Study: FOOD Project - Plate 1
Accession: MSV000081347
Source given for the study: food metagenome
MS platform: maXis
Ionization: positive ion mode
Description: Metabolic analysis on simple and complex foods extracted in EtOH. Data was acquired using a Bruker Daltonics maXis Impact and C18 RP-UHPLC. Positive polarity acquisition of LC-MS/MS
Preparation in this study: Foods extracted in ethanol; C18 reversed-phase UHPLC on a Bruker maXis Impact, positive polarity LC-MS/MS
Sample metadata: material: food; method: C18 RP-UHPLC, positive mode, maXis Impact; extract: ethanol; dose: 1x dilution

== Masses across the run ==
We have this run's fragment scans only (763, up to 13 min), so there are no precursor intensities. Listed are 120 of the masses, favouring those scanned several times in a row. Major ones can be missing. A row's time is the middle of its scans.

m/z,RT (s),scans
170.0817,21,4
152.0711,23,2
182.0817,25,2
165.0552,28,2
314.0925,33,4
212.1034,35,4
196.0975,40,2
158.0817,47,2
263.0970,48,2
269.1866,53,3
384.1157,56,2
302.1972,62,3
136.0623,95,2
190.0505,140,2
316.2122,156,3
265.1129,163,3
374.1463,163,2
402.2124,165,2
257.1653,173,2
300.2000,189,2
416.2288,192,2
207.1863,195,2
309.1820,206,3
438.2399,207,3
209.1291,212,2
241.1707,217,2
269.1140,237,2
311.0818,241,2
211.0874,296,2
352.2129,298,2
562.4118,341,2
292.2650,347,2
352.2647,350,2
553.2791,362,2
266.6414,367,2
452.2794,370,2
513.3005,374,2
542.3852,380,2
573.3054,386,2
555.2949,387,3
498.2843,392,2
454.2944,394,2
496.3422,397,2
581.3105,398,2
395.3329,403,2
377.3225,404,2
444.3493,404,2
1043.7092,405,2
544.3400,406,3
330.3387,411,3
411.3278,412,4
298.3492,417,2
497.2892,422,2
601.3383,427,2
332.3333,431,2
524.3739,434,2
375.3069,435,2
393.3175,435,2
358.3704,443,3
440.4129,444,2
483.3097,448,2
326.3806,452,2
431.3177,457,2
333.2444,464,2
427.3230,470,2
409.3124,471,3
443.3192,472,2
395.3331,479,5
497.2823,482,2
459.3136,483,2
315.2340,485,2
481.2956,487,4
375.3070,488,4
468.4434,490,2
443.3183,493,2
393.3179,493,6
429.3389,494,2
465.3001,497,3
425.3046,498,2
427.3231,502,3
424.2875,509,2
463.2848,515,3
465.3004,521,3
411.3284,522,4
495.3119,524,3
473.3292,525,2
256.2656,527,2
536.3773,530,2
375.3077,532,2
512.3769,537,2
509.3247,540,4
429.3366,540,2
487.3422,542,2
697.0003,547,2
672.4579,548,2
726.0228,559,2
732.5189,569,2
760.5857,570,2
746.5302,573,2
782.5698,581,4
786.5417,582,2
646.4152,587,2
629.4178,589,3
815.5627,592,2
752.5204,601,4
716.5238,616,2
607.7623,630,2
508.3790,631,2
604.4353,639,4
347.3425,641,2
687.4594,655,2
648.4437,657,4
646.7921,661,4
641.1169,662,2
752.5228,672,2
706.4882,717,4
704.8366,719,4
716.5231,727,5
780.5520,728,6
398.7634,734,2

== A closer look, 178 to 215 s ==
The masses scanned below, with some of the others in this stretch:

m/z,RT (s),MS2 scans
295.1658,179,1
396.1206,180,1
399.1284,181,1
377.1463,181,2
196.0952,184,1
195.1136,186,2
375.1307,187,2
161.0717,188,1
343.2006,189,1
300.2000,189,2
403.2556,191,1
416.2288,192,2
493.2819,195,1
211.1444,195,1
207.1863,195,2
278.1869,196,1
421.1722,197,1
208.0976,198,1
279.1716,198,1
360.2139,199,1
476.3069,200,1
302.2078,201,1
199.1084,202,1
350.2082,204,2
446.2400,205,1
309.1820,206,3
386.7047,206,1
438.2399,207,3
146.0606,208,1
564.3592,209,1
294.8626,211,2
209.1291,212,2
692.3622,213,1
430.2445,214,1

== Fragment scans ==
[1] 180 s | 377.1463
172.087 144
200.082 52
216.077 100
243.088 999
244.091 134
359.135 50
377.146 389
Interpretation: [M+H]+, C17H20N4O6, Cc1cc2nc3c(=O)[nH]c(=O)nc-3n(CC(O)C(O)C(O)CO)c2cc1C, Riboflavin [level 2]

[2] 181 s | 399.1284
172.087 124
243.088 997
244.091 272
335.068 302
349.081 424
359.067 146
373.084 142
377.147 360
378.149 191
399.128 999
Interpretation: Comes out with scan 1, and together they fit one molecule, C17H20N4O6, as [M+H]+ there and [M+Na]+ here. The ion is then C17H20N4NaO6+.

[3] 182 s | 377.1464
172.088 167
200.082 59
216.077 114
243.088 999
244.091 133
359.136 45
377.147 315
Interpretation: Neutral formula C17H20N4O6 ([M+H]+); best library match Riboflavin, SMILES Cc1cc2nc3c(=O)[nH]c(=O)nc-3n(CC(O)C(O)C(O)CO)c2cc1C.

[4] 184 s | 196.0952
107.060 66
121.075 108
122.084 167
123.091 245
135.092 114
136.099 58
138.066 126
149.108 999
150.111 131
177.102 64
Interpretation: Small ions: 138.066 C6H8N3O+, 123.091 C7H11N2+.

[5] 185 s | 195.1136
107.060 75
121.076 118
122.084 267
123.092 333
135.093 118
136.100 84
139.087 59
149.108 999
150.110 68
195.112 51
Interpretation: Likely formula C10H14N2O2 ([M+H]+, ion C10H15N2O2+). (p = 0.96). Likely class: Diazines.
Ranked candidates for C10H14N2O2 [M+H]+: 4-(5,6-dimethylpyrazin-2-yl)butanoic acid, Cc1ncc(CCCC(=O)O)nc1C: 0.10; Cc1cnc(C)c(CCCC(=O)O)n1 (in silico): 0.07; Cc1cnc(CCCC(=O)O)c(C)n1 (in silico): 0.04; other: 0.79

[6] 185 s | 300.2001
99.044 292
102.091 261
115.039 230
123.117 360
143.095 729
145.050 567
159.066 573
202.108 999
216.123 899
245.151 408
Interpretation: Small ions: 123.117 C9H15+.

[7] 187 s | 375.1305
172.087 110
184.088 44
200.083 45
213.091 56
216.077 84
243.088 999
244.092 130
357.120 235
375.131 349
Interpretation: Likely formula C17H18N4O6 ([M+H]+, ion C17H19N4O6+). (p = 0.96).
Ranked candidates for C17H18N4O6 [M+H]+: Cc1cc2nc3c(=O)[nH]c(=O)nc-3n(CC(O)C(O)C(=O)CO)c2cc1C: 0.27; Cc1cc2nc3c(=O)[nH]c(=O)nc-3n(CC3OC(O)C(O)C3O)c2cc1C: 0.06; other: 0.67

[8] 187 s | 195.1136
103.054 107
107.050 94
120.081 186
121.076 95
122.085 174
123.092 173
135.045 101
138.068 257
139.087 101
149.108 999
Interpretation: Likely formula C10H14N2O2 ([M+H]+, ion C10H15N2O2+). (p = 0.91).
Ranked candidates for C10H14N2O2 [M+H]+: 4-(5,6-dimethylpyrazin-2-yl)butanoic acid, Cc1ncc(CCCC(=O)O)nc1C: 0.10; Cc1cnc(C)c(CCCC(=O)O)n1 (in silico): 0.07; Cc1cnc(CCCC(=O)O)c(C)n1 (in silico): 0.04; other: 0.79

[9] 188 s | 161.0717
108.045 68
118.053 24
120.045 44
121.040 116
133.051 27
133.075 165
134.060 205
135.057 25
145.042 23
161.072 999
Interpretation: Likely formula C9H8N2O ([M+H]+, ion C9H9N2O+). (p = 0.98).
Ranked candidates for C9H8N2O [M+H]+: 3-methylquinoxalin-6-ol, Cc1cnc2ccc(O)cc2n1: 0.11; 2-methylquinoxalin-6-ol, Cc1cnc2cc(O)ccc2n1: 0.08; 4-(Imidazol-1-yl)phenol, Oc1ccc(-n2ccnc2)cc1: 0.06; other: 0.75

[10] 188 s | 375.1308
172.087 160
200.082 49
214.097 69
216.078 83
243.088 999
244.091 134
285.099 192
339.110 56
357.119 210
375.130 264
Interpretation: Likely formula C17H18N4O6 ([M+H]+, ion C17H19N4O6+). (p = 0.96). Likely class: Pteridines and derivatives.
Ranked candidates for C17H18N4O6 [M+H]+: Cc1cc2nc3c(=O)[nH]c(=O)nc-3n(CC(O)C(O)C(=O)CO)c2cc1C: 0.27; Cc1cc2nc3c(=O)[nH]c(=O)nc-3n(CC3OC(O)C(O)C3O)c2cc1C: 0.06; other: 0.67

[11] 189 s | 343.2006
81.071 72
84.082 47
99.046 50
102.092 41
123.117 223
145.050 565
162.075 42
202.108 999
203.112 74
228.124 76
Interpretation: Small ions: 123.117 C9H15+, 81.071 C6H9+.

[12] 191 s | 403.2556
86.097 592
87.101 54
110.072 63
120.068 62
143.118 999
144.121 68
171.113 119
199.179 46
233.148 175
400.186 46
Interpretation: Likely formula C18H34N4O6 ([M+H]+, ion C18H35N4O6+). (p = 0.98)

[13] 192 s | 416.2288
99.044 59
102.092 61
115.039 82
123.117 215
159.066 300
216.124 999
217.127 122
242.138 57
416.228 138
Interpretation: Likely formula C20H33NO8 ([M+H]+, ion C20H34NO8+). (p = 0.93)

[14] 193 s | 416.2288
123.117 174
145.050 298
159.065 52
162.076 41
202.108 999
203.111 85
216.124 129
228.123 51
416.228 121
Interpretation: Likely formula C20H33NO8 ([M+H]+, ion C20H34NO8+). (p = 0.94).
Ranked candidates for C20H33NO8 [M+H]+: COC(=O)CCC(=O)OC1CC(C)(C)N(CCOC(=O)CCC(=O)O)C(C)(C)C1 (in silico): 0.21; other: 0.79

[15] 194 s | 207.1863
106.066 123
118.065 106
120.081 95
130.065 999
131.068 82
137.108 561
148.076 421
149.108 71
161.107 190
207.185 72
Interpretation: Best ion formula, uncertain: C13H23N2+. Much of the strong signal is not assigned to this ion.

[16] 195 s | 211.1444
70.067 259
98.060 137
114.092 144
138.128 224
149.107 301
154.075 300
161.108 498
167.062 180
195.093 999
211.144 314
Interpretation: Likely formula C11H18N2O2 ([M+H]+, ion C11H19N2O2+). (p = 0.94)

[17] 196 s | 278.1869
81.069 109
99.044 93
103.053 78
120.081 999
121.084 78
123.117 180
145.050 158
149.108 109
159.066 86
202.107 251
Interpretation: Best ion formula, uncertain: C15H24N3O2+. (p = 0.76) Likely class: Carboxylic acids and derivatives.

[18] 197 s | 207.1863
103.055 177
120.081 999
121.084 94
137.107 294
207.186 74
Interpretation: Likely formula C13H22N2 ([M+H]+, ion C13H23N2+). (p = 0.93).
Ranked candidates for C13H22N2 [M+H]+: 4-[2-(pentan-2-ylamino)ethyl]aniline, CCCC(C)NCCc1ccc(N)cc1: 0.11; 4-[2-(pentylamino)ethyl]aniline, CCCCCNCCc1ccc(N)cc1: 0.05; other: 0.84

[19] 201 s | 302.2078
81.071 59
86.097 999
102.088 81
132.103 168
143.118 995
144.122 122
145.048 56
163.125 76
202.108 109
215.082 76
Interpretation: Likely formula C14H27N3O4 ([M+H]+, ion C14H28N3O4+). (p = 0.95)

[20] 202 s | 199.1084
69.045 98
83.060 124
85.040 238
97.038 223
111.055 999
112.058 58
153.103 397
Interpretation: Likely formula C9H14N2O3 ([M+H]+, ion C9H15N2O3+). (p = 0.90).
Ranked candidates for C9H14N2O3 [M+H]+: 2-[(2-isocyanoacetyl)amino]-4-methylpentanoic acid, [C-]#[N+]CC(=O)NC(CC(C)C)C(=O)O: 0.24; 4-methyl-2-(2-oxo-1H-imidazol-3-yl)pentanoic acid, CC(C)CC(C(=O)O)n1cc[nH]c1=O: 0.07; other: 0.69

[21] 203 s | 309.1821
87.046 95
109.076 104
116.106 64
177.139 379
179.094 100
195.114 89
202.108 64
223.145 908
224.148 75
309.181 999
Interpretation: Precursor loses C5H8O4 to 177.139. Best ion formula, uncertain: C16H25N2O4+. (p = 0.90)

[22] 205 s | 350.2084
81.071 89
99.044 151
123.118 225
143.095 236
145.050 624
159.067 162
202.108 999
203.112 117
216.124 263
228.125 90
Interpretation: [M+H]+ of C18H27N3O4; a weak lead is Ile-Ala-Phe, CCC(C)C(N)C(=O)NC(C)C(=O)NC(Cc1ccccc1)C(=O)O or something close to it. A better scan would help confirm this. (p = 0.61)

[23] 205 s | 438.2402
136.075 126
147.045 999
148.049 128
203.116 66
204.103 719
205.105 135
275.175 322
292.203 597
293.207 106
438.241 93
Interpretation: Formula C25H31N3O4, ion [M+H]+. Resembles Dicoumaroyl Spermidine (O=C(C=Cc1ccc(O)cc1)NCCCCNCCCNC(=O)C=Cc1ccc(O)cc1) but not peak for peak; possibly an isomer.

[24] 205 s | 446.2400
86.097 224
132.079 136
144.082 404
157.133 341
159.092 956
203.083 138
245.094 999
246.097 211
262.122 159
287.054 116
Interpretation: Likely formula C22H31N5O5 ([M+H]+, ion C22H32N5O5+). (p = 0.98).
Ranked candidates for C22H31N5O5 [M+H]+: CC(C)CC(NC(=O)C(C)N)C(=O)NC(Cc1c[nH]c2ccccc12)C(=O)NCC(=O)O (in silico): 0.07; CCC(C)C(NC(=O)C(C)N)C(=O)NC(Cc1c[nH]c2ccccc12)C(=O)NCC(=O)O (in silico): 0.03; other: 0.90

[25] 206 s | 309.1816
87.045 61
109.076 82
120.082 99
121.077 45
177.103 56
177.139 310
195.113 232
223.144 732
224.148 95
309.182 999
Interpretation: Best ion formula, uncertain: C16H25N2O4+. (p = 0.90)

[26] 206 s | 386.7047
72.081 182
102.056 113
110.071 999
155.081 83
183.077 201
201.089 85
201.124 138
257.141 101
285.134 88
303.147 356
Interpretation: Small ions: 110.071 C5H8N3+, 102.056 C4H8NO2+, 72.081 C4H10N+. Possible markers: 110.071 (histidine immonium).

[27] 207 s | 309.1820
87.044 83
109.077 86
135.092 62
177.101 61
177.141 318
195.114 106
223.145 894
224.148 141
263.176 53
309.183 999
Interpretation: Best ion formula, uncertain: C16H25N2O4+. (p = 0.90)

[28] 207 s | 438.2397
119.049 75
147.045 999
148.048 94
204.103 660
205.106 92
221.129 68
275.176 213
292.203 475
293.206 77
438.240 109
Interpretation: Dicoumaroyl Spermidine, C25H31N3O4, [M+H]+, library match (level 2). SMILES O=C(C=Cc1ccc(O)cc1)NCCCCNCCCNC(=O)C=Cc1ccc(O)cc1

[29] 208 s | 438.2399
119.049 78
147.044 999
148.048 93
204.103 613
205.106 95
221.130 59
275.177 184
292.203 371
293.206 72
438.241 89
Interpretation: [M+H]+ of Dicoumaroyl Spermidine (C25H31N3O4); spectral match. O=C(C=Cc1ccc(O)cc1)NCCCCNCCCNC(=O)C=Cc1ccc(O)cc1

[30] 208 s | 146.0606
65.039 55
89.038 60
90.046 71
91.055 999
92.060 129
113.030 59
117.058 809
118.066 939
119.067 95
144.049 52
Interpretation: Ion formula C9H8NO+; adduct and structure open. (p = 1.00)

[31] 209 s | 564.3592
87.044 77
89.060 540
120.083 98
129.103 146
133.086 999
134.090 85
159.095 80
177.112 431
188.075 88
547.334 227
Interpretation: Ion formula C24H54NO13+; adduct and structure open. (p = 1.00)

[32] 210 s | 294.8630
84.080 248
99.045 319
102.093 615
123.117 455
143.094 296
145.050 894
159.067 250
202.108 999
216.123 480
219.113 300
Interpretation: Small ions: 84.080 C5H10N+. Possible markers: 84.080 (lysine or pipecolate immonium).

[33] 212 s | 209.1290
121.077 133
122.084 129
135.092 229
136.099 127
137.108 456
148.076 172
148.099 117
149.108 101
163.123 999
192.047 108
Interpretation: Ion formula C11H17N2O2+; adduct and structure open. (p = 1.00)

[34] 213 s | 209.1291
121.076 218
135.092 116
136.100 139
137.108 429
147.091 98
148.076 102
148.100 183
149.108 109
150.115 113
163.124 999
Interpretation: Ion formula C11H17N2O2+; adduct and structure open. (p = 0.99)

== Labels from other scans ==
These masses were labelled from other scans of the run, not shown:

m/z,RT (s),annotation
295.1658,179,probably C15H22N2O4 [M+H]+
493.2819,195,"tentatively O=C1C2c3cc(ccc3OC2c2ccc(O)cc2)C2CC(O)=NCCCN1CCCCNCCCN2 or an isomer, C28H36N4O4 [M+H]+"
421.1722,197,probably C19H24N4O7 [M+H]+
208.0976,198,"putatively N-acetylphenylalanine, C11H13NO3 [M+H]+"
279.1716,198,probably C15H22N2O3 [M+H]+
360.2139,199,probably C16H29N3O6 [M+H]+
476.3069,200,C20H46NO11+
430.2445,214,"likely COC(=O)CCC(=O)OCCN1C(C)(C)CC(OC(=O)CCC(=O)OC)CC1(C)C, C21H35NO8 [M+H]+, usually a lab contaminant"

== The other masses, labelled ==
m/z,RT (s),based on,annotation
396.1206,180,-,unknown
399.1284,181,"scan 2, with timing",probably [M+Na]+ of the molecule that gives 377.1463 (putatively Riboflavin)
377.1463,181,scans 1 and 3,"putatively Riboflavin, C17H20N4O6 [M+H]+"
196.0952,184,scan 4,unknown
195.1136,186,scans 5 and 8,probably C10H14N2O2 [M+H]+
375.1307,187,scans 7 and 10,probably C17H18N4O6 [M+H]+
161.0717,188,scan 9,probably C9H8N2O [M+H]+
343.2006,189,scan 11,unknown
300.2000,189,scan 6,unknown
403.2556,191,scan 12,probably C18H34N4O6 [M+H]+
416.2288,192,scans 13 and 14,probably C20H33NO8 [M+H]+
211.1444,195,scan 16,probably C11H18N2O2 [M+H]+
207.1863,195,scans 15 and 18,probably C13H22N2 [M+H]+
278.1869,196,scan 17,tentatively C15H24N3O2+
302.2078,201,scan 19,probably C14H27N3O4 [M+H]+
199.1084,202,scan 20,probably C9H14N2O3 [M+H]+
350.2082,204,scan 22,"tentatively Ile-Ala-Phe or an isomer, C18H27N3O4 [M+H]+"
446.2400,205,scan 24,probably C22H31N5O5 [M+H]+
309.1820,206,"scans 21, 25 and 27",tentatively C16H25N2O4+
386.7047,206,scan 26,unknown
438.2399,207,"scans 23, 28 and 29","putatively Dicoumaroyl Spermidine, C25H31N3O4 [M+H]+"
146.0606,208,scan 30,C9H8NO+
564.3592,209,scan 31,C24H54NO13+
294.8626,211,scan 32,unknown
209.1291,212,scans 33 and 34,C11H17N2O2+
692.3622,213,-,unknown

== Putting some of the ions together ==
- At 181 s, 2 masses probably come from one molecule, putatively Riboflavin (C17H20N4O6): 377.1463 [M+H]+ and 399.1284 [M+Na]+.